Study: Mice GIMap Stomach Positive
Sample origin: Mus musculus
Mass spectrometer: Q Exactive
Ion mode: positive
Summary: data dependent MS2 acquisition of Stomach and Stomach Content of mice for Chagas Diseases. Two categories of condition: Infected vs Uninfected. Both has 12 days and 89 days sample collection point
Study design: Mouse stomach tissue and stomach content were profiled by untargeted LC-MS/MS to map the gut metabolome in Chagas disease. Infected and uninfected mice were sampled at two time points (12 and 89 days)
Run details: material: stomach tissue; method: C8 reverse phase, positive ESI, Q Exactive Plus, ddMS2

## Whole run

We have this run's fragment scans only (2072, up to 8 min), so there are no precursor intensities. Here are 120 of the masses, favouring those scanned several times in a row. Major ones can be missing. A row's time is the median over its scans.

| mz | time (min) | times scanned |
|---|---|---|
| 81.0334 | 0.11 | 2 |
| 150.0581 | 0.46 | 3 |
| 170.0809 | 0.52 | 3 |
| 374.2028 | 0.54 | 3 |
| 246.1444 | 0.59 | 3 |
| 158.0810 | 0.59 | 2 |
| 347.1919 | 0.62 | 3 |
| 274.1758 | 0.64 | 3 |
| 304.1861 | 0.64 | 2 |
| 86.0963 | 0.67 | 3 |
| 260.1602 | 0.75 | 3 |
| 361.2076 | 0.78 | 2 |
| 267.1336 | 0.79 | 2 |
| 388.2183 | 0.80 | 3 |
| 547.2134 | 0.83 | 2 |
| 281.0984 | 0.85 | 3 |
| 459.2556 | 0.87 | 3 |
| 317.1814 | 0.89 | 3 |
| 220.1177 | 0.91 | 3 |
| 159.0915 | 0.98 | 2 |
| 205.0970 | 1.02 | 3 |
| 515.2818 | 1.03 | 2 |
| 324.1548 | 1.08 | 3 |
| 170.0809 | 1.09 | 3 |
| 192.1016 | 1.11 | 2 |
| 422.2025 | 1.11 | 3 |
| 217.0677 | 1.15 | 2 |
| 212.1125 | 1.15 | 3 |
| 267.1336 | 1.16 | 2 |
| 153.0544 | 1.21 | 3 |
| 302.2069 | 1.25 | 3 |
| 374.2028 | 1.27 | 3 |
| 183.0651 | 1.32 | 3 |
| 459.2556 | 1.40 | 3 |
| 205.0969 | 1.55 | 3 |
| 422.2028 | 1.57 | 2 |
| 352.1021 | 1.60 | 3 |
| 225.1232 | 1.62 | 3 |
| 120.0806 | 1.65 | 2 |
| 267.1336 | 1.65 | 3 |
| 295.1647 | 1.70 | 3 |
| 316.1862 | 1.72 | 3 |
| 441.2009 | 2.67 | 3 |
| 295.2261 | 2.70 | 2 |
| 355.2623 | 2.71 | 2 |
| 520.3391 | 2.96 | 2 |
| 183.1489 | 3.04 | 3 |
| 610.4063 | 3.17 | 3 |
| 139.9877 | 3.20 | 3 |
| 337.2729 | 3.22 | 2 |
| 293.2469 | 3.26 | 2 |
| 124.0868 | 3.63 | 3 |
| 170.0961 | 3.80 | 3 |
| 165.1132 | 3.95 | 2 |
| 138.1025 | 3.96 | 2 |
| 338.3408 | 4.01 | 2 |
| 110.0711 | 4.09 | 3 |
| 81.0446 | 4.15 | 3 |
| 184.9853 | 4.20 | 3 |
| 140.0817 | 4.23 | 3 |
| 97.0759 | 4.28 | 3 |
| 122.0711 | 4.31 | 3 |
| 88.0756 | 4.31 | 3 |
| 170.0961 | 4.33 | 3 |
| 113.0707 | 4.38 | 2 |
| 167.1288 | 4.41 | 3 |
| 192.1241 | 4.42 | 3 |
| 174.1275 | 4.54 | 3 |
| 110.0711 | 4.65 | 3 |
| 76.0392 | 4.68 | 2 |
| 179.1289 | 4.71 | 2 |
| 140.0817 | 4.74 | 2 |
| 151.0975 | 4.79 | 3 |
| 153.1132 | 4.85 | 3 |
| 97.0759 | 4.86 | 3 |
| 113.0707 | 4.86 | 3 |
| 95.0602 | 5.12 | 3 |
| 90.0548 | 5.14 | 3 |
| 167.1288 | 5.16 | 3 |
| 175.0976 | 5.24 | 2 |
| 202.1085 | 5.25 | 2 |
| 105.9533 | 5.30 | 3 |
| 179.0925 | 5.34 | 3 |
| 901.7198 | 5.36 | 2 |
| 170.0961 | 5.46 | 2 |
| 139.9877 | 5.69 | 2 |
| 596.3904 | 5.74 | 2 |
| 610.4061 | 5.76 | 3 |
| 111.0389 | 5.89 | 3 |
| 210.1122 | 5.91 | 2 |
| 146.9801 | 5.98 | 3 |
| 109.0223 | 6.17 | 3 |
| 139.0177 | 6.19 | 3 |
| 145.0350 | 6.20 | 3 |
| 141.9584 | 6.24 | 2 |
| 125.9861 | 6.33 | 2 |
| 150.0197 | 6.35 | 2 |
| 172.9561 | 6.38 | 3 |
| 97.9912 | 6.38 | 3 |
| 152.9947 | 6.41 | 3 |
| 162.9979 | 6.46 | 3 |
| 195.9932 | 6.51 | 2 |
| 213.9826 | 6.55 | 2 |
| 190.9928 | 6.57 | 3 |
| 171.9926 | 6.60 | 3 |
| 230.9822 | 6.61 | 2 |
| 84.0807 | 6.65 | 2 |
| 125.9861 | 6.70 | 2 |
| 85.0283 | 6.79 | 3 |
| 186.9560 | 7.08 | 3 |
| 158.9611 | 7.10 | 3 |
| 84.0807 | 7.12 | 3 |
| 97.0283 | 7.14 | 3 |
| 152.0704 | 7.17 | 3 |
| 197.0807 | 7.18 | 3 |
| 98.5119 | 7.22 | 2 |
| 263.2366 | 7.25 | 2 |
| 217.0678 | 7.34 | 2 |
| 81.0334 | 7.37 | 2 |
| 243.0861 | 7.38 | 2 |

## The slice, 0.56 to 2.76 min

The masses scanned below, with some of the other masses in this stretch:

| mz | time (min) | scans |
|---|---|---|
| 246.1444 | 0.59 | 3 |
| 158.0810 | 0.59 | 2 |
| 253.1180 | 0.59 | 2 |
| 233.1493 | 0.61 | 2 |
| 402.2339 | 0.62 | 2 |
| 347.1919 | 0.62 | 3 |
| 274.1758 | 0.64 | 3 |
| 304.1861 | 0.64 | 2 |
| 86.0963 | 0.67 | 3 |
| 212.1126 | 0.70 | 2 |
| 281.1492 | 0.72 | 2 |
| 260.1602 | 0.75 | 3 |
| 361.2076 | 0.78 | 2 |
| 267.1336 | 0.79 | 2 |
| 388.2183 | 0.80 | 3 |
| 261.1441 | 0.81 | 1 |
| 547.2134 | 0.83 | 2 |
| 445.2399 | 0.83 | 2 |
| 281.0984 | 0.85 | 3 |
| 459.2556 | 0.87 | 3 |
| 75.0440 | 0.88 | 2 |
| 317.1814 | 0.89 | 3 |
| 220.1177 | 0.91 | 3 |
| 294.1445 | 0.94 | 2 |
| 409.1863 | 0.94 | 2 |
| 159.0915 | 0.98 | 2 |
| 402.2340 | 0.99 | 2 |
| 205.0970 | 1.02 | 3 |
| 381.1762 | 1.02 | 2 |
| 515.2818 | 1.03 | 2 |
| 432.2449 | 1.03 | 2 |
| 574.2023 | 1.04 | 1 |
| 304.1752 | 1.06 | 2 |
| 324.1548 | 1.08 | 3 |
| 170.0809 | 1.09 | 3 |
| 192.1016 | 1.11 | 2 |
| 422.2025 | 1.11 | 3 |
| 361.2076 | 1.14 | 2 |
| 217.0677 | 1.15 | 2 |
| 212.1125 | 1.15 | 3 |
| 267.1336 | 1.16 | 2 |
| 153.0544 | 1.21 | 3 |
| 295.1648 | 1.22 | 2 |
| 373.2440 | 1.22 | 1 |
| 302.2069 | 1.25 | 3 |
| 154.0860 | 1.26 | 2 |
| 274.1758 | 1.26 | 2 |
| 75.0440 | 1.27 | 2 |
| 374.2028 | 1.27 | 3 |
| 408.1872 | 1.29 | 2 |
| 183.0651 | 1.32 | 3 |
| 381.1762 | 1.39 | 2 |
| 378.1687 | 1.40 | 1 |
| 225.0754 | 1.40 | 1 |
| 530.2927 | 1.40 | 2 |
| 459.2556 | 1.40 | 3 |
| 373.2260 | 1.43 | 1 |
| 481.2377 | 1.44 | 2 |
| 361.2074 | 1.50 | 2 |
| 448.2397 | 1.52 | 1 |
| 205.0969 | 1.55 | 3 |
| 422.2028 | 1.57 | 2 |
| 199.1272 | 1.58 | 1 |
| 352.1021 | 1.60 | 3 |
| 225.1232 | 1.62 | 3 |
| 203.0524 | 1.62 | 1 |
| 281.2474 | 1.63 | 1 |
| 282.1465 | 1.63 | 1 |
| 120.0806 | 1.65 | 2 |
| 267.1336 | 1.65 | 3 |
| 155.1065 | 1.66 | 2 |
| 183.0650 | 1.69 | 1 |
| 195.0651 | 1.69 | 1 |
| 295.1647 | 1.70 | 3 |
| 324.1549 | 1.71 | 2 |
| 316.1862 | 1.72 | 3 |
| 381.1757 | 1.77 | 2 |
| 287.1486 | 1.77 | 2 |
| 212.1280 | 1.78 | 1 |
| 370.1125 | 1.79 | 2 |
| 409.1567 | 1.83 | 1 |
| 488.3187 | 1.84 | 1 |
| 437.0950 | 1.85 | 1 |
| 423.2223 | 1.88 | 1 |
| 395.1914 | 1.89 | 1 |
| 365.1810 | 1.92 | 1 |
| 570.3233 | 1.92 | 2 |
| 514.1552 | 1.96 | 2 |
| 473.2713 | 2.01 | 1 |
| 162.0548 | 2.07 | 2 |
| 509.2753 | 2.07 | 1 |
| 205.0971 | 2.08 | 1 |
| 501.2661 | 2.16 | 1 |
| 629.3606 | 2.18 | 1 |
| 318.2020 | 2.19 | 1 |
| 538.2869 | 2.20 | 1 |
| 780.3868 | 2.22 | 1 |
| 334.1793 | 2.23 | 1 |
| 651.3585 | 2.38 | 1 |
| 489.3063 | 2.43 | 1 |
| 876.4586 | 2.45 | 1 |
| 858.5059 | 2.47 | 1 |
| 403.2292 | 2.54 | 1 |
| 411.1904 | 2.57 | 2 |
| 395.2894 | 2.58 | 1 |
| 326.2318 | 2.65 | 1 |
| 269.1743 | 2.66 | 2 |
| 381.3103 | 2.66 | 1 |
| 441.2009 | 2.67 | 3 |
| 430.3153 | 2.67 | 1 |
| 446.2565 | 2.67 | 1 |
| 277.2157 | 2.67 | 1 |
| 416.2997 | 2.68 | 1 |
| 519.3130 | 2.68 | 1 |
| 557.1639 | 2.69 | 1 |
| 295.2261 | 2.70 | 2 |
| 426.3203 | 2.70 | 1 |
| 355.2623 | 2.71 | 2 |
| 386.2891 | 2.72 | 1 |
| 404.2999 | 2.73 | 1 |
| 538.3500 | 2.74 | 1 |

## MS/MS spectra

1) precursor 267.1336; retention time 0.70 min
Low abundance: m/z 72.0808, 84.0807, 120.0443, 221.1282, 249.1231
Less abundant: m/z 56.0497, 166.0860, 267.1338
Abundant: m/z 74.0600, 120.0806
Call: [M+H]+, C13H18N2O4, CC(O)C(N)C(=O)NC(Cc1ccccc1)C(=O)O, H-Thr-Phe-OH [level 2].
Peak assignments:
- m/z 267.1338 C13H19N2O4+ precursor
- m/z 249.1231 C13H17N2O3+ (loss of H2O)
- m/z 221.1282 C12H17N2O2+ (loss of CH2O2)
- m/z 166.0860 C9H12NO2+ (*NC(Cc1ccccc1)C(=O)O)
- m/z 120.0806 C8H10N+ phenylalanine immonium
- m/z 84.0807 C5H10N+
- m/z 74.0600 C3H8NO+
- m/z 72.0808 C4H10N+
- m/z 56.0497 C3H6N+

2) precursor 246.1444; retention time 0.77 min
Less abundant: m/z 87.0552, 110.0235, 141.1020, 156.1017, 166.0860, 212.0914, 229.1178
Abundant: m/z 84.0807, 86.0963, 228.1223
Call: The ion is C10H20N3O4+. Estimated probability 1.00. Class: Carboxylic acids and derivatives.
Peak assignments:
- m/z 229.1178 C10H17N2O4+ (loss of NH3)
- m/z 166.0860 C9H12NO2+
- m/z 156.1017 C8H14NO2+ (loss of C2H6N2O2)
- m/z 141.1020 C7H13N2O+
- m/z 110.0235 C5H4NO2+
- m/z 87.0552 C3H7N2O+
- m/z 86.0963 C5H12N+
- m/z 84.0807 C5H10N+

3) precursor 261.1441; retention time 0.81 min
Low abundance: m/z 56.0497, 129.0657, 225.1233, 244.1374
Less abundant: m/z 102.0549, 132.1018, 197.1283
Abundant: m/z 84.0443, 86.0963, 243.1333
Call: Ion C11H21N2O5+, likely [M+H]+ of C11H20N2O5; structure open. Estimated probability 0.99. Class: Carboxylic acids and derivatives.
Possible structures for C11H20N2O5 [M+H]+ (probability):
- glutamylisoleucine, CCC(C)C(NC(=O)C(N)CCC(=O)O)C(=O)O: 0.43
- Glu-Leu, CC(C)CC(NC(=O)C(N)CCC(=O)O)C(=O)O: 0.03
- gamma-Glu-Ile, CCC(C)C(NC(=O)CCC(N)C(=O)O)C(=O)O: 0.03
- not listed: 0.51
Peak assignments:
- m/z 243.1333 C11H19N2O4+ (loss of H2O)
- m/z 225.1233 C11H17N2O3+ (loss of 2 H2O)
- m/z 197.1283 C10H17N2O2+ (loss of CH2O2 + H2O)
- m/z 132.1018 C6H14NO2+
- m/z 129.0657 C5H9N2O2+
- m/z 102.0549 C4H8NO2+
- m/z 86.0963 C5H12N+
- m/z 84.0443 C4H6NO+
- m/z 56.0497 C3H6N+

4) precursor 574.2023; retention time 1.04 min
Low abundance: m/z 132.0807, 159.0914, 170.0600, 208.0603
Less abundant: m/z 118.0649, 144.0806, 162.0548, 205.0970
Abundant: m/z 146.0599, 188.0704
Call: Low-mass fragments fit 159.0914 C10H11N2+, 144.0806 C10H10N+, 118.0649 C8H8N+. Formula candidates: C27H32N3O11+ 0.26. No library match.

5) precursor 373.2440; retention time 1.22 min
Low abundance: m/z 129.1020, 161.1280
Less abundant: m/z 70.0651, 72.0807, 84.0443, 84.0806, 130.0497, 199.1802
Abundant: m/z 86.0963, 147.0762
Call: [M+H]+ of C17H32N4O5; a weak lead is Ile-Ile-Gln, CCC(C)C(N)C(=O)NC(C(=O)NC(CCC(N)=O)C(=O)O)C(C)CC or something close to it. Estimated probability 0.52.
Possible structures for C17H32N4O5 [M+H]+ (probability):
- Ile-Ile-Gln, CCC(C)C(N)C(=O)NC(C(=O)NC(CCC(N)=O)C(=O)O)C(C)CC: 0.17
- Ile-Leu-Gln, CCC(C)C(N)C(=O)NC(CC(C)C)C(=O)NC(CCC(N)=O)C(=O)O: 0.05
- Leu-Ile-Gln, CCC(C)C(NC(=O)C(N)CC(C)C)C(=O)NC(CCC(N)=O)C(=O)O: 0.04
- Leu-Leu-Gln, CC(C)CC(N)C(=O)NC(CC(C)C)C(=O)NC(CCC(N)=O)C(=O)O: 0.04
- not listed: 0.70
Peak assignments:
- m/z 199.1802 C11H23N2O+
- m/z 161.1280 C7H17N2O2+
- m/z 147.0762 C5H11N2O3+
- m/z 130.0497 C5H8NO3+
- m/z 129.1020 C6H13N2O+
- m/z 86.0963 C5H12N+
- m/z 84.0806 C5H10N+
- m/z 84.0443 C4H6NO+
- m/z 72.0807 C4H10N+
- m/z 70.0651 C4H8N+

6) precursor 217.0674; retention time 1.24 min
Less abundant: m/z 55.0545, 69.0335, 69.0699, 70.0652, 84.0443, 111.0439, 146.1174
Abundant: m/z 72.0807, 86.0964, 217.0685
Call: Low-mass fragments fit 55.0545 C4H7+. No confident formula. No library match.

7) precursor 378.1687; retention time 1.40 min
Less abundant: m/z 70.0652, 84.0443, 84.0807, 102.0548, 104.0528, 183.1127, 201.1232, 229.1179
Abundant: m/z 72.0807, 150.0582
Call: [M+H]+ of C15H27N3O6S; a weak lead is Glu-Val-Met, CSCCC(NC(=O)C(NC(=O)C(N)CCC(=O)O)C(C)C)C(=O)O or something close to it. Estimated probability 0.61.
Peak assignments:
- m/z 229.1179 C10H17N2O4+
- m/z 201.1232 C9H17N2O3+
- m/z 183.1127 C9H15N2O2+
- m/z 150.0582 C5H12NO2S+
- m/z 104.0528 C4H10NS+
- m/z 102.0548 C4H8NO2+
- m/z 84.0807 C5H10N+
- m/z 84.0443 C4H6NO+
- m/z 72.0807 C4H10N+
- m/z 70.0652 C4H8N+

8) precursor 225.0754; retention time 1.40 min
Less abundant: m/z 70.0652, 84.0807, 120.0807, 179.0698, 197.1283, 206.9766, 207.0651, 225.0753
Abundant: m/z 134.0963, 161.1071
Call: Neutral losses: H2O to 207.0651, CH2O2 to 179.0698. Low-mass fragments fit 120.0807 C8H10N+, 70.0652 C4H8N+. No confident formula. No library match.

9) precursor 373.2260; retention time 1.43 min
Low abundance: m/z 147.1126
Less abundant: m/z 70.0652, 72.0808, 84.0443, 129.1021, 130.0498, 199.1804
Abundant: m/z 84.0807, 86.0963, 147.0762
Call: Low-mass fragments fit 147.1126 C6H15N2O2+, 147.0762 C5H11N2O3+, 130.0498 C5H8NO3+, 129.1021 C6H13N2O+, 86.0963 C5H12N+, 84.0807 C5H10N+, 84.0443 C4H6NO+, 72.0808 C4H10N+, 70.0652 C4H8N+. Formula candidates: C17H33N4O3S+ 0.50. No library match.

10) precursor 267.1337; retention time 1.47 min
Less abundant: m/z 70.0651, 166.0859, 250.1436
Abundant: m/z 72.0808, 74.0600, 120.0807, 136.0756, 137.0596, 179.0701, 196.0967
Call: [M+H]+ of C13H18N2O4; a weak lead is COC(=O)C(Cc1ccc(O)cc1)NC(=O)C(C)N or something close to it. Estimated probability 0.52. Class: Carboxylic acids and derivatives.
Possible structures for C13H18N2O4 [M+H]+ (probability):
- COC(=O)C(Cc1ccc(O)cc1)NC(=O)C(C)N: 0.40
- not listed: 0.60
Peak assignments:
- m/z 196.0967 C10H14NO3+ (loss of C3H5NO)
- m/z 179.0701 C10H11O3+ (loss of C3H8N2O)
- m/z 166.0859 C9H12NO2+
- m/z 137.0596 C8H9O2+
- m/z 136.0756 C8H10NO+
- m/z 120.0807 C8H10N+
- m/z 74.0600 C3H8NO+
- m/z 72.0808 C4H10N+
- m/z 70.0651 C4H8N+

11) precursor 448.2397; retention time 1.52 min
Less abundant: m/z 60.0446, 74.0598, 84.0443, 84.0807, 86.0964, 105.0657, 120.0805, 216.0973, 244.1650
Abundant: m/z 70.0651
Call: Formula candidates: C18H34N5O8+ 0.55. Top candidate: [M+H]+ of C18H33N5O8. If C18H34N5O8+: fragment formulas: 244.1650 C11H22N3O3+, 216.0973 C8H14N3O4+, 120.0805 C8H10N+, 105.0657 C3H9N2O2+, 86.0964 C5H12N+, 84.0807 C5H10N+, 84.0443 C4H6NO+, 74.0598 C3H8NO+, 70.0651 C4H8N+, 60.0446 C2H6NO+. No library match.

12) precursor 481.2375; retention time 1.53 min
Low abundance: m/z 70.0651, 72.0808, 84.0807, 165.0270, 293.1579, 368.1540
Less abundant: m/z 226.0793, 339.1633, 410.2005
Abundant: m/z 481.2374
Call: Ion C19H34N6NaO7+, likely [M+Na]+ of C19H34N6O7; structure open. A better scan would help confirm this. Estimated probability 0.80.
Peak assignments:
- m/z 481.2374 C19H34N6NaO7+ precursor
- m/z 410.2005 C16H29N5NaO6+ (loss of C3H5NO)
- m/z 368.1540 C13H23N5NaO6+
- m/z 339.1633 C13H24N4NaO5+
- m/z 293.1579 C12H22N4NaO3+
- m/z 226.0793 C7H13N3NaO4+
- m/z 165.0270 C5H6N2NaO3+
- m/z 84.0807 C5H10N+
- m/z 72.0808 C4H10N+
- m/z 70.0651 C4H8N+

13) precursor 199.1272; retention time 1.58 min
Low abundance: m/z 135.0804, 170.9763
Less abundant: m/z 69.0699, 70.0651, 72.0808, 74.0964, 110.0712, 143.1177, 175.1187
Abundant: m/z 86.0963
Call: Low-mass fragments fit 86.0963 C5H12N+, 74.0964 C4H12N+, 72.0808 C4H10N+, 70.0651 C4H8N+, 69.0699 C5H9+. No confident formula. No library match.

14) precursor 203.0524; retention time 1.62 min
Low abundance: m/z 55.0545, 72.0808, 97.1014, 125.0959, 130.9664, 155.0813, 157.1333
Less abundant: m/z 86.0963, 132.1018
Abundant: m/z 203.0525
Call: No confident formula. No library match.

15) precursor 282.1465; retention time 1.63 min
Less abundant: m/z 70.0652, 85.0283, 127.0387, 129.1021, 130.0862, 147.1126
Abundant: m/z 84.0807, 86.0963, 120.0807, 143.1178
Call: Low-mass fragments fit 147.1126 C6H15N2O2+, 143.1178 C7H15N2O+, 130.0862 C6H12NO2+, 129.1021 C6H13N2O+, 127.0387 C6H7O3+, 120.0807 C8H10N+, 86.0963 C5H12N+, 85.0283 C4H5O2+, 84.0807 C5H10N+, 70.0652 C4H8N+. Formula candidates: C11H25NO5P+ 0.11. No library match.

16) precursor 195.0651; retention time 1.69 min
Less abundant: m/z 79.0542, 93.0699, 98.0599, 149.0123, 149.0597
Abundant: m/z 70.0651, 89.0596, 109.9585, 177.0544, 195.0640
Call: Neutral losses: H2O to 177.0544, CH2O2 to 149.0597. Low-mass fragments fit 93.0699 C7H9+, 89.0596 C4H9O2+, 79.0542 C6H7+. No confident formula. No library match.

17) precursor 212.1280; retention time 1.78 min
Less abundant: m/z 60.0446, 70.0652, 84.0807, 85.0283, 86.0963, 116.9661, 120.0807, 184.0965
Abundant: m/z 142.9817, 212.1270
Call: Neutral losses: C2H4 to 184.0965. Low-mass fragments fit 120.0807 C8H10N+, 86.0963 C5H12N+, 85.0283 C4H5O2+, 84.0807 C5H10N+, 70.0652 C4H8N+, 60.0446 C2H6NO+. No confident formula. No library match.

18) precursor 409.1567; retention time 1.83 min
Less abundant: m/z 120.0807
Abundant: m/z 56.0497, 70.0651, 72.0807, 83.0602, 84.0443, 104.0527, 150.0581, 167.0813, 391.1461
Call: [M+H]+ of C15H28N4O5S2; probably Gln-Met-Met, CSCCC(NC(=O)C(CCSC)NC(=O)C(N)CCC(N)=O)C(=O)O or a near isomer. Estimated probability 0.70.
Peak assignments:
- m/z 391.1461 C15H27N4O4S2+ (loss of H2O)
- m/z 167.0813 C8H11N2O2+
- m/z 150.0581 C5H12NO2S+
- m/z 120.0807 C8H10N+
- m/z 104.0527 C4H10NS+
- m/z 84.0443 C4H6NO+
- m/z 83.0602 C4H7N2+
- m/z 72.0807 C4H10N+
- m/z 70.0651 C4H8N+
- m/z 56.0497 C3H6N+

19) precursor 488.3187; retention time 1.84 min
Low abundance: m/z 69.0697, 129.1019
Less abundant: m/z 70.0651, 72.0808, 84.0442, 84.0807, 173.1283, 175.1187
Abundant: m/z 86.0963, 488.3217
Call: Low-mass fragments fit 173.1283 C8H17N2O2+, 129.1019 C6H13N2O+, 86.0963 C5H12N+, 84.0807 C5H10N+, 84.0442 C4H6NO+, 72.0808 C4H10N+, 70.0651 C4H8N+, 69.0697 C5H9+. No confident formula. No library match.

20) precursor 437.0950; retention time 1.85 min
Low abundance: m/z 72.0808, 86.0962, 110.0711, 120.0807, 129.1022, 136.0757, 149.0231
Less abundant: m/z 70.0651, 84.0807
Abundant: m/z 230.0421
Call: Tentative composition C20H18N2NaO8+. Another ion of the same compound would help confirm this. Estimated probability 0.58.
Peak assignments:
- m/z 230.0421 C10H9NNaO4+
- m/z 149.0231 C8H5O3+
- m/z 136.0757 C8H10NO+
- m/z 120.0807 C8H10N+
- m/z 84.0807 C5H10N+
- m/z 72.0808 C4H10N+
- m/z 70.0651 C4H8N+

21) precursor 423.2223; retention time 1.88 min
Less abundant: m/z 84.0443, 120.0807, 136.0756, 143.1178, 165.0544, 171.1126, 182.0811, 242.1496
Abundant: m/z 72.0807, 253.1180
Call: [M+H]+ of C20H30N4O6; probably CC(NC(=O)C(C)NC(=O)C(N)C(C)C)C(=O)NC(Cc1ccc(O)cc1)C(=O)O or a near isomer. Estimated probability 0.77. Class: Polypeptides.
Peak assignments:
- m/z 253.1180 C12H17N2O4+
- m/z 242.1496 C11H20N3O3+
- m/z 182.0811 C9H12NO3+
- m/z 171.1126 C8H15N2O2+
- m/z 165.0544 C9H9O3+
- m/z 143.1178 C7H15N2O+
- m/z 136.0756 C8H10NO+
- m/z 120.0807 C8H10N+
- m/z 84.0443 C4H6NO+
- m/z 72.0807 C4H10N+

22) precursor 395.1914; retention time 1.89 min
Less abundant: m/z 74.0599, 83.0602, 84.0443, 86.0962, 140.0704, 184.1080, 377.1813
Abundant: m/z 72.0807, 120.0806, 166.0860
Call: [M+H]+ of C18H26N4O6; probably Gln-Thr-Phe, CC(O)C(NC(=O)C(N)CCC(N)=O)C(=O)NC(Cc1ccccc1)C(=O)O or a near isomer. Estimated probability 0.75. Class: Polypeptides.
Peak assignments:
- m/z 377.1813 C18H25N4O5+ (loss of H2O)
- m/z 184.1080 C8H14N3O2+
- m/z 166.0860 C9H12NO2+
- m/z 140.0704 C7H10NO2+
- m/z 120.0806 C8H10N+
- m/z 86.0962 C5H12N+
- m/z 84.0443 C4H6NO+
- m/z 83.0602 C4H7N2+
- m/z 74.0599 C3H8NO+
- m/z 72.0807 C4H10N+

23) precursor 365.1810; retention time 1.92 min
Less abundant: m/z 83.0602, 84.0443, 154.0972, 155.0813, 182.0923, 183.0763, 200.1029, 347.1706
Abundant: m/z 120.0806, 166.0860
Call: [M+H]+ of C17H24N4O5; probably Gln-Ala-Phe, CC(NC(=O)C(N)CCC(N)=O)C(=O)NC(Cc1ccccc1)C(=O)O or a near isomer. Estimated probability 0.74. Class: Polypeptides.
Peak assignments:
- m/z 347.1706 C17H23N4O4+ (loss of H2O)
- m/z 200.1029 C8H14N3O3+
- m/z 183.0763 C8H11N2O3+
- m/z 182.0923 C8H12N3O2+
- m/z 166.0860 C9H12NO2+
- m/z 155.0813 C7H11N2O2+
- m/z 154.0972 C7H12N3O+
- m/z 120.0806 C8H10N+
- m/z 84.0443 C4H6NO+
- m/z 83.0602 C4H7N2+

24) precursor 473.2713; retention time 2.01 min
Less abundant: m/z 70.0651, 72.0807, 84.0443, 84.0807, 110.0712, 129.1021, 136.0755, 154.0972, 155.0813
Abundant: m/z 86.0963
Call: Ion C20H37N6O7+, likely [M+H]+ of C20H36N6O7; structure open. Estimated probability 0.91. Class: Polypeptides. A better scan would help confirm this.
Peak assignments:
- m/z 155.0813 C7H11N2O2+
- m/z 154.0972 C7H12N3O+
- m/z 136.0755 C8H10NO+
- m/z 129.1021 C6H13N2O+
- m/z 110.0712 C5H8N3+
- m/z 86.0963 C5H12N+
- m/z 84.0807 C5H10N+
- m/z 84.0443 C4H6NO+
- m/z 72.0807 C4H10N+
- m/z 70.0651 C4H8N+

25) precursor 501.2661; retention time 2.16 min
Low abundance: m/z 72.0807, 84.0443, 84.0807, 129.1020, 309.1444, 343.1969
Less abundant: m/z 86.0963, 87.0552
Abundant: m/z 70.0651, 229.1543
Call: Tentative composition C21H37N6O8+. Estimated probability 0.57.
Peak assignments:
- m/z 343.1969 C15H27N4O5+
- m/z 309.1444 C15H21N2O5+
- m/z 229.1543 C11H21N2O3+
- m/z 129.1020 C6H13N2O+
- m/z 87.0552 C3H7N2O+
- m/z 86.0963 C5H12N+
- m/z 84.0807 C5H10N+
- m/z 84.0443 C4H6NO+
- m/z 72.0807 C4H10N+
- m/z 70.0651 C4H8N+

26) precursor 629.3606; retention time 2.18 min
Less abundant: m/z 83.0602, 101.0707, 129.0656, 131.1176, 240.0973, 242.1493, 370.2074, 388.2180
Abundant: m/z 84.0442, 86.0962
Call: Ion C27H49N8O9+, likely [M+H]+ of C27H48N8O9; structure open. Estimated probability 0.88. Class: Polypeptides.
Peak assignments:
- m/z 388.2180 C16H30N5O6+
- m/z 242.1493 C11H20N3O3+
- m/z 240.0973 C10H14N3O4+
- m/z 131.1176 C6H15N2O+
- m/z 129.0656 C5H9N2O2+
- m/z 101.0707 C4H9N2O+
- m/z 86.0962 C5H12N+
- m/z 84.0442 C4H6NO+
- m/z 83.0602 C4H7N2+

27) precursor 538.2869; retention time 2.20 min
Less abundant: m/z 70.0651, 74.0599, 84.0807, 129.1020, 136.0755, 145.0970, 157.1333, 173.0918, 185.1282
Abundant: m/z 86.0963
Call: Tentative composition C25H40N5O8+. Estimated probability 0.54.
Peak assignments:
- m/z 185.1282 C9H17N2O2+
- m/z 173.0918 C7H13N2O3+
- m/z 157.1333 C8H17N2O+
- m/z 145.0970 C6H13N2O2+
- m/z 136.0755 C8H10NO+
- m/z 129.1020 C6H13N2O+
- m/z 86.0963 C5H12N+
- m/z 84.0807 C5H10N+
- m/z 74.0599 C3H8NO+
- m/z 70.0651 C4H8N+

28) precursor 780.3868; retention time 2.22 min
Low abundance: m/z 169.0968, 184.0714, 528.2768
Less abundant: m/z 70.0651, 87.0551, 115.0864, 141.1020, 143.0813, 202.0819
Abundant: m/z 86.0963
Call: Low-mass fragments fit 169.0968 C8H13N2O2+, 143.0813 C6H11N2O2+, 141.1020 C7H13N2O+, 115.0864 C5H11N2O+, 87.0551 C3H7N2O+, 86.0963 C5H12N+, 70.0651 C4H8N+. No confident formula. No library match.

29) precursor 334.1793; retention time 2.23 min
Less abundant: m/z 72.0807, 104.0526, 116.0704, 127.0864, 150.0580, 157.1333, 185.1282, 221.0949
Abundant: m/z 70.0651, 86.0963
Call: Formula candidates: C14H28N3O4S+ 0.54; C22H24NO2+ 0.31. Top candidate: [M+H]+ of C14H27N3O4S. If C14H28N3O4S+: assigned product ions: 221.0949 C8H17N2O3S+, 185.1282 C9H17N2O2+, 157.1333 C8H17N2O+, 150.0580 C5H12NO2S+, 127.0864 C6H11N2O+, 116.0704 C5H10NO2+, 104.0526 C4H10NS+, 86.0963 C5H12N+, 72.0807 C4H10N+, 70.0651 C4H8N+. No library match.

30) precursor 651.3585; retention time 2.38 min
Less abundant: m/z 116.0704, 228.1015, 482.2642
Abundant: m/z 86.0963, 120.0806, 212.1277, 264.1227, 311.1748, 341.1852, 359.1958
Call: Tentative composition C32H51N4O10+. Estimated probability 0.64.
Peak assignments:
- m/z 482.2642 C29H38O6+•
- m/z 359.1958 C20H27N2O4+
- m/z 341.1852 C20H25N2O3+
- m/z 311.1748 C19H23N2O2+
- m/z 264.1227 C14H18NO4+
- m/z 228.1015 C14H14NO2+
- m/z 212.1277 C11H18NO3+
- m/z 120.0806 C8H10N+
- m/z 116.0704 C5H10NO2+
- m/z 86.0963 C5H12N+

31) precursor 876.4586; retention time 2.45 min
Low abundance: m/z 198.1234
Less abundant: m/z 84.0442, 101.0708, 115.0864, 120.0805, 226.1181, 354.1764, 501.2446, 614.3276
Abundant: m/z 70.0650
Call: Tentative composition C44H62N9O10+. Estimated probability 0.58.
Peak assignments:
- m/z 226.1181 C10H16N3O3+
- m/z 198.1234 C9H16N3O2+
- m/z 120.0805 C8H10N+
- m/z 115.0864 C5H11N2O+
- m/z 101.0708 C4H9N2O+
- m/z 84.0442 C4H6NO+
- m/z 70.0650 C4H8N+

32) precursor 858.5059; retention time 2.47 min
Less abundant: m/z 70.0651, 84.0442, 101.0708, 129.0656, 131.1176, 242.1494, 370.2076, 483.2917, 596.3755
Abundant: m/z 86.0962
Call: Ion C42H68N9O10+, likely [2M+NH4]+ of C21H32N4O5; structure open. Estimated probability 0.87. Class: Polypeptides. Another ion of the same compound would help confirm this.
Peak assignments:
- m/z 596.3755 C28H50N7O7+
- m/z 242.1494 C11H20N3O3+
- m/z 131.1176 C6H15N2O+
- m/z 129.0656 C5H9N2O2+
- m/z 101.0708 C4H9N2O+
- m/z 86.0962 C5H12N+
- m/z 84.0442 C4H6NO+
- m/z 70.0651 C4H8N+

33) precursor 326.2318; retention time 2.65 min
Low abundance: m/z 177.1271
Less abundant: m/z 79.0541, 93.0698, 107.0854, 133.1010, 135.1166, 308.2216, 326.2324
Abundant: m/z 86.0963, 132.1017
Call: Level 3: related to the [M+H]+ ion of JA-L-Ile, CCC=CCC1C(=O)CCC1CC(=O)NC(C(=O)O)C(C)CC, with +H2 (+2.0157 Da). Formula C18H31NO4, [M+H]+. Treat the relationship as a lead only.
Peak assignments:
- m/z 326.2324 C18H32NO4+ precursor
- m/z 308.2216 C18H30NO3+ (loss of H2O)
- m/z 177.1271 C12H17O+
- m/z 135.1166 C10H15+
- m/z 133.1010 C10H13+
- m/z 132.1017 C6H14NO2+
- m/z 107.0854 C8H11+
- m/z 93.0698 C7H9+
- m/z 86.0963 C5H12N+
- m/z 79.0541 C6H7+

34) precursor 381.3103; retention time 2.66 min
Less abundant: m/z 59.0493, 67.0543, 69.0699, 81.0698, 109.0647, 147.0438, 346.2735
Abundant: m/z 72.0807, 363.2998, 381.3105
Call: Tentative composition C22H41N2O3+. Estimated probability 0.56.
Peak assignments:
- m/z 381.3105 C22H41N2O3+ precursor
- m/z 363.2998 C22H39N2O2+ (loss of H2O)
- m/z 346.2735 C22H36NO2+ (loss of H2O + NH3)
- m/z 147.0438 C9H7O2+
- m/z 109.0647 C7H9O+
- m/z 81.0698 C6H9+
- m/z 72.0807 C4H10N+
- m/z 69.0699 C5H9+
- m/z 67.0543 C5H7+
- m/z 59.0493 C3H7O+

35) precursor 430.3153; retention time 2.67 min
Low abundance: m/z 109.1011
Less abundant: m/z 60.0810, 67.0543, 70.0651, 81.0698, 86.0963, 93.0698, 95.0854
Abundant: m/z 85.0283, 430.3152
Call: Fragments are those of a acylcarnitine. Mass fits CAR 16:1;O2, C23H43NO6, as [M+H]+.
Peak assignments:
- m/z 430.3152 C23H44NO6+ precursor
- m/z 109.1011 C8H13+
- m/z 95.0854 C7H11+
- m/z 93.0698 C7H9+
- m/z 86.0963 C5H12N+
- m/z 85.0283 C4H5O2+
- m/z 81.0698 C6H9+
- m/z 70.0651 C4H8N+
- m/z 67.0543 C5H7+
- m/z 60.0810 C3H10N+

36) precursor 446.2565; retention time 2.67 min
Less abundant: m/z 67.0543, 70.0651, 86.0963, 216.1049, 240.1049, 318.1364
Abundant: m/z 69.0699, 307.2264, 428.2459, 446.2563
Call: Tentative composition C22H40NO6S+. Estimated probability 0.74.
Peak assignments:
- m/z 446.2563 C22H40NO6S+ precursor
- m/z 428.2459 C22H38NO5S+ (loss of H2O)
- m/z 318.1364 C14H24NO5S+
- m/z 307.2264 C19H31O3+
- m/z 240.1049 C12H18NO2S+
- m/z 216.1049 C10H18NO2S+
- m/z 86.0963 C5H12N+
- m/z 70.0651 C4H8N+
- m/z 69.0699 C5H9+
- m/z 67.0543 C5H7+

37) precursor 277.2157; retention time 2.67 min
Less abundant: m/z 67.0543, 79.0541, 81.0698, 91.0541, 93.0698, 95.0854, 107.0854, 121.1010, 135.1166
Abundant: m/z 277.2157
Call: [M+H]+ of FA 18:4, C18H28O2; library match, given at the level the spectrum supports. Class: fatty acid.
Peak assignments:
- m/z 277.2157 C18H29O2+ precursor
- m/z 135.1166 C10H15+
- m/z 121.1010 C9H13+
- m/z 107.0854 C8H11+
- m/z 95.0854 C7H11+
- m/z 93.0698 C7H9+
- m/z 91.0541 C7H7+
- m/z 81.0698 C6H9+
- m/z 79.0541 C6H7+
- m/z 67.0543 C5H7+

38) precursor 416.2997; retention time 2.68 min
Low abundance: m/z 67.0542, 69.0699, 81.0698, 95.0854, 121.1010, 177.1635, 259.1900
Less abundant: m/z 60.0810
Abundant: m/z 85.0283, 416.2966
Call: [M+H]+ of CAR 15:1;O2, C22H41NO6 (rule-based lipid annotation).
Peak assignments:
- m/z 416.2966 C22H42NO6+ precursor
- m/z 259.1900 C14H27O4+
- m/z 177.1635 C13H21+
- m/z 121.1010 C9H13+
- m/z 95.0854 C7H11+
- m/z 85.0283 C4H5O2+
- m/z 81.0698 C6H9+
- m/z 69.0699 C5H9+
- m/z 67.0542 C5H7+
- m/z 60.0810 C3H10N+

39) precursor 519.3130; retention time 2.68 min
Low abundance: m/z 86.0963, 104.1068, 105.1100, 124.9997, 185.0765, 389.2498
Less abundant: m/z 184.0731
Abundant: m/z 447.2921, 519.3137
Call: Ion C24H48NaO10+, likely [M+Na]+ of C24H48O10; structure open. Estimated probability 0.94.
Peak assignments:
- m/z 519.3137 C24H48NaO10+ precursor
- m/z 447.2921 C21H44NaO8+ (loss of C3H4O2)

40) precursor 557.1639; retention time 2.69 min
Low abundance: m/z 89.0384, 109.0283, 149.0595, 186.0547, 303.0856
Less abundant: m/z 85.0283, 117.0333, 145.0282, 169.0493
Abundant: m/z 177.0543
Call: The ion is C28H29O12+. Estimated probability 0.91. Class: Cinnamic acids and derivatives.
Peak assignments:
- m/z 303.0856 C16H15O6+
- m/z 177.0543 C10H9O3+
- m/z 169.0493 C8H9O4+
- m/z 149.0595 C9H9O2+
- m/z 145.0282 C9H5O2+
- m/z 117.0333 C8H5O+
- m/z 109.0283 C6H5O2+
- m/z 89.0384 C7H5+
- m/z 85.0283 C4H5O2+

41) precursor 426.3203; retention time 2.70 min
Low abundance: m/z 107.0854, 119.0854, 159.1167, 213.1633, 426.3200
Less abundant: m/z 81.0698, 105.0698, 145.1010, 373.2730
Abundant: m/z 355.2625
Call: The ion is C24H44NO5+. Estimated probability 1.00.
Peak assignments:
- m/z 426.3200 C24H44NO5+ precursor
- m/z 373.2730 C24H37O3+ (loss of 2 H2O + NH3)
- m/z 355.2625 C24H35O2+
- m/z 213.1633 C16H21+
- m/z 159.1167 C12H15+
- m/z 145.1010 C11H13+
- m/z 119.0854 C9H11+
- m/z 107.0854 C8H11+
- m/z 105.0698 C8H9+
- m/z 81.0698 C6H9+

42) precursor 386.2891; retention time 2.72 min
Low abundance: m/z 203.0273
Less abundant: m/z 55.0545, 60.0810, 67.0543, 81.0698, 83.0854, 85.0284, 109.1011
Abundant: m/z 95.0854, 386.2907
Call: The ion is C21H40NO5+. Estimated probability 1.00.
Peak assignments:
- m/z 386.2907 C21H40NO5+ precursor
- m/z 109.1011 C8H13+
- m/z 95.0854 C7H11+
- m/z 85.0284 C4H5O2+
- m/z 83.0854 C6H11+
- m/z 81.0698 C6H9+
- m/z 67.0543 C5H7+
- m/z 60.0810 C3H10N+
- m/z 55.0545 C4H7+

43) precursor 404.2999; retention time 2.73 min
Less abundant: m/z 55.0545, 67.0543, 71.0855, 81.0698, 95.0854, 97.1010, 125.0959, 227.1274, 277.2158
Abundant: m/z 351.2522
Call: Ion C21H42NO6+, likely [M+NH4]+ of C21H38O6; structure open. Estimated probability 0.95.
Peak assignments:
- m/z 351.2522 C21H35O4+ (loss of 2 H2O + NH3)
- m/z 277.2158 C18H29O2+
- m/z 125.0959 C8H13O+
- m/z 97.1010 C7H13+
- m/z 95.0854 C7H11+
- m/z 81.0698 C6H9+
- m/z 71.0855 C5H11+
- m/z 67.0543 C5H7+
- m/z 55.0545 C4H7+

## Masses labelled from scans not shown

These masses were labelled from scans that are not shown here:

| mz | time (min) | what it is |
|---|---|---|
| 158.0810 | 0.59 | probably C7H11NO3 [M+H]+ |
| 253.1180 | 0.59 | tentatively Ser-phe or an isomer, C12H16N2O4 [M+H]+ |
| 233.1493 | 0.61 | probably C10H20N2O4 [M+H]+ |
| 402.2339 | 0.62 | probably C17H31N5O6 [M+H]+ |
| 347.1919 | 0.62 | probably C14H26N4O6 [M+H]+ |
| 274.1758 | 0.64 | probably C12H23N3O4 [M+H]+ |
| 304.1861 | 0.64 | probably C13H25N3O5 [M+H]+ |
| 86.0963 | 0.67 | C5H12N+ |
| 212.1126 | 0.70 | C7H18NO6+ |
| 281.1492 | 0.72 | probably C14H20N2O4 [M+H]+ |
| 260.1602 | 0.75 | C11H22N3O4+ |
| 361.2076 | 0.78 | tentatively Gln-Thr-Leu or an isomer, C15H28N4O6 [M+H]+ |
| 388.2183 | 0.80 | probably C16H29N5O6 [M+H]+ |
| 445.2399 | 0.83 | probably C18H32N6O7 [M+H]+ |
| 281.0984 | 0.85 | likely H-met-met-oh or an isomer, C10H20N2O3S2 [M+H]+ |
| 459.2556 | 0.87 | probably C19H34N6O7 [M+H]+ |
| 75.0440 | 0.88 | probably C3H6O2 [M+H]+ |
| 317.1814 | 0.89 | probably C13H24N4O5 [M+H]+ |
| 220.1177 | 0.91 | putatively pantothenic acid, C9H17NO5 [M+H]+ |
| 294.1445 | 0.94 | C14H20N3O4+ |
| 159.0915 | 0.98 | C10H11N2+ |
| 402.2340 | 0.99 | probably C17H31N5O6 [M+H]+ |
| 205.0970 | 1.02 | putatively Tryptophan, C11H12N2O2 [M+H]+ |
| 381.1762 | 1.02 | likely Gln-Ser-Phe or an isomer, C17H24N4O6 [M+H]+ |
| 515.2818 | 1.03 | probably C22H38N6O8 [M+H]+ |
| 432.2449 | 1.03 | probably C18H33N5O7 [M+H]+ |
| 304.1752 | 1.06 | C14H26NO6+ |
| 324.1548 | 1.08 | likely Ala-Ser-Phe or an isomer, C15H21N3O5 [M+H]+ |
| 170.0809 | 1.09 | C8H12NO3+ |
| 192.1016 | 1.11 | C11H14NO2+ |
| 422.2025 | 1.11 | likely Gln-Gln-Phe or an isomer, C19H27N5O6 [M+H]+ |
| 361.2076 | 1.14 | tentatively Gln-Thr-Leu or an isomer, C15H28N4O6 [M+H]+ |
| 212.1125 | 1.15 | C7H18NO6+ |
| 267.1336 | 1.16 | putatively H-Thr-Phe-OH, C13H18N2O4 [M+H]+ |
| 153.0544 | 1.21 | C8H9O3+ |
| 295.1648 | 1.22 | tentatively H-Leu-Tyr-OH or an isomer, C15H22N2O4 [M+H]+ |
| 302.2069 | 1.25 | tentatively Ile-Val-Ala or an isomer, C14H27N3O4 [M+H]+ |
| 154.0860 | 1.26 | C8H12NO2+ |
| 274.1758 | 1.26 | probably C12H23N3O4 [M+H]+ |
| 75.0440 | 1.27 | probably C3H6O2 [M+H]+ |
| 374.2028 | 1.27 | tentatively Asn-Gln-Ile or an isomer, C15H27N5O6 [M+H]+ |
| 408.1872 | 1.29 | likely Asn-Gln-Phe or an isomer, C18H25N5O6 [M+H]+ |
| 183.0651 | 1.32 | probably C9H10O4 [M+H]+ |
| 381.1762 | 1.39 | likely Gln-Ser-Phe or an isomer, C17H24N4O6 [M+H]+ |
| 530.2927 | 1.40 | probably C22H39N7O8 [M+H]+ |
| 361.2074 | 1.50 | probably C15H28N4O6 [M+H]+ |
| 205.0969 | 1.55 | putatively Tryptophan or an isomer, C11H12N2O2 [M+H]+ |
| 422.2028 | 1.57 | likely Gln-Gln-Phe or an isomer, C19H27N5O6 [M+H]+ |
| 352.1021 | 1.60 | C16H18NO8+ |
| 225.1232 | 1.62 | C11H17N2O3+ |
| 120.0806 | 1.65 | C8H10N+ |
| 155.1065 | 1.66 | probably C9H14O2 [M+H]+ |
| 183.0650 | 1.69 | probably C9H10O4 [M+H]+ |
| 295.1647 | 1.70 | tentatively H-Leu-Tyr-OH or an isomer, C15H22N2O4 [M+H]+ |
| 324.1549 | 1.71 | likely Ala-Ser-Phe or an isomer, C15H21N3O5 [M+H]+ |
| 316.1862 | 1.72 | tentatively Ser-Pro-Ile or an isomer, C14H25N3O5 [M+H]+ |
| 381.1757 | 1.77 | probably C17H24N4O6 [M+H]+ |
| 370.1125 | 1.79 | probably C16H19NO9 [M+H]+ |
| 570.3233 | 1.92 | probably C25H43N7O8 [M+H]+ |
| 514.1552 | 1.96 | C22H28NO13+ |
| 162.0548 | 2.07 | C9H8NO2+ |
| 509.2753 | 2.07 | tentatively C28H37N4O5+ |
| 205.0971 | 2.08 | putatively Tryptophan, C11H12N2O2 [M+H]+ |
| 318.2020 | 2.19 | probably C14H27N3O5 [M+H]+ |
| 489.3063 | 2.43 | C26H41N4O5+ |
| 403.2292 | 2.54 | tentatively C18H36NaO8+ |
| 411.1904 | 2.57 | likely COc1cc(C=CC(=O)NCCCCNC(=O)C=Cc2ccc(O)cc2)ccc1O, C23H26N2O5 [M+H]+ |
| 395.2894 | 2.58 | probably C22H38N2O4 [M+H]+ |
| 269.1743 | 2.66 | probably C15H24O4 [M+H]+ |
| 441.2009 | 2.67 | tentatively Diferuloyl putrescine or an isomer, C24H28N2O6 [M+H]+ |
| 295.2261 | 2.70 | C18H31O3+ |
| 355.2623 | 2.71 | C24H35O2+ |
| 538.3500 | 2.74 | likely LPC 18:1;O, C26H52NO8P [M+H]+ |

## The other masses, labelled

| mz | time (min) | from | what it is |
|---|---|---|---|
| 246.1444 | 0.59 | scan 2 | C10H20N3O4+ |
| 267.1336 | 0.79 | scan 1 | putatively H-Thr-Phe-OH, C13H18N2O4 [M+H]+ |
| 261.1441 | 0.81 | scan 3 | probably C11H20N2O5 [M+H]+ |
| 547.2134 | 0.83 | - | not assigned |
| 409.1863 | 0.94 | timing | probably [2M+H]+ of the molecule that gives 205.0970 (putatively Tryptophan) |
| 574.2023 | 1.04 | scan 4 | not assigned |
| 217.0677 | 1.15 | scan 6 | not assigned |
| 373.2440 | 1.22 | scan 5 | tentatively Ile-Ile-Gln or an isomer, C17H32N4O5 [M+H]+ |
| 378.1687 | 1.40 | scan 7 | tentatively Glu-Val-Met or an isomer, C15H27N3O6S [M+H]+ |
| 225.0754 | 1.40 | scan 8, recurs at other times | not assigned (perhaps background, or a peak's tail) |
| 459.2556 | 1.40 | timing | probably [M+H]+ of the molecule that gives 481.2377 (C19H34N6O7) |
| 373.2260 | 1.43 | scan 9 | not assigned |
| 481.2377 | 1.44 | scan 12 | probably C19H34N6O7 [M+Na]+ |
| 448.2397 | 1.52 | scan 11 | not assigned |
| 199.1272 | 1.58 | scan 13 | not assigned |
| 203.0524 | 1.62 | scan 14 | not assigned |
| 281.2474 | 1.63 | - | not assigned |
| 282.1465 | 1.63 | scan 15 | not assigned |
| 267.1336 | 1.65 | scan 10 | tentatively COC(=O)C(Cc1ccc(O)cc1)NC(=O)C(C)N or an isomer, C13H18N2O4 [M+H]+ |
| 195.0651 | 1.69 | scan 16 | not assigned |
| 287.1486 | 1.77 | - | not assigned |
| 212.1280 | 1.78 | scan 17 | not assigned |
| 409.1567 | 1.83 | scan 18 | likely Gln-Met-Met or an isomer, C15H28N4O5S2 [M+H]+ |
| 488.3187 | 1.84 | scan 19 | not assigned |
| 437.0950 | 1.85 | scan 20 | tentatively C20H18N2NaO8+ |
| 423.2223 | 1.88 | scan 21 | likely CC(NC(=O)C(C)NC(=O)C(N)C(C)C)C(=O)NC(Cc1ccc(O)cc1)C(=O)O or an isomer, C20H30N4O6 [M+H]+ |
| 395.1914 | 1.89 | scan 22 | likely Gln-Thr-Phe or an isomer, C18H26N4O6 [M+H]+ |
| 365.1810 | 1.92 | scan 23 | likely Gln-Ala-Phe or an isomer, C17H24N4O5 [M+H]+ |
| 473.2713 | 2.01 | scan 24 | probably C20H36N6O7 [M+H]+ |
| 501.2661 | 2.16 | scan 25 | tentatively C21H37N6O8+ |
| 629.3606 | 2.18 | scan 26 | probably C27H48N8O9 [M+H]+ |
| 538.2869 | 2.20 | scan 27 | tentatively C25H40N5O8+ |
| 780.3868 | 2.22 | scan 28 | not assigned |
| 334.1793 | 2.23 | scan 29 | not assigned |
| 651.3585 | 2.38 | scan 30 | tentatively C32H51N4O10+ |
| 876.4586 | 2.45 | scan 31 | tentatively C44H62N9O10+ |
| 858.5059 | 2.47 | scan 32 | probably C21H32N4O5 [2M+NH4]+ |
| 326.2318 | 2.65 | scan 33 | probably C18H31NO4 [M+H]+ |
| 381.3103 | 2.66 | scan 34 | tentatively C22H41N2O3+ |
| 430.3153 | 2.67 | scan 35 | CAR 16:1;O2, C23H43NO6 [M+H]+ |
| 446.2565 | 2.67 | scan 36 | tentatively C22H40NO6S+ |
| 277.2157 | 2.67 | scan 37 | putatively FA 18:4, C18H28O2 [M+H]+ |
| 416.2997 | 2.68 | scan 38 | CAR 15:1;O2, C22H41NO6 [M+H]+ |
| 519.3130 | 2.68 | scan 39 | probably C24H48O10 [M+Na]+ |
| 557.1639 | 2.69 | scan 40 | C28H29O12+ |
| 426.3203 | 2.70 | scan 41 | C24H44NO5+ |
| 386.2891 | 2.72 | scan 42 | C21H40NO5+ |
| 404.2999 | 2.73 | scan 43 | probably C21H38O6 [M+NH4]+ |

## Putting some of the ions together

- At 1.02 min, 2 masses probably come from one molecule, putatively Tryptophan (C11H12N2O2): 205.0970 [M+H]+ and 409.1863 [2M+H]+.
- At 1.44 min, 2 masses probably come from one molecule, C19H34N6O7: 481.2377 [M+Na]+ and 459.2556 [M+H]+.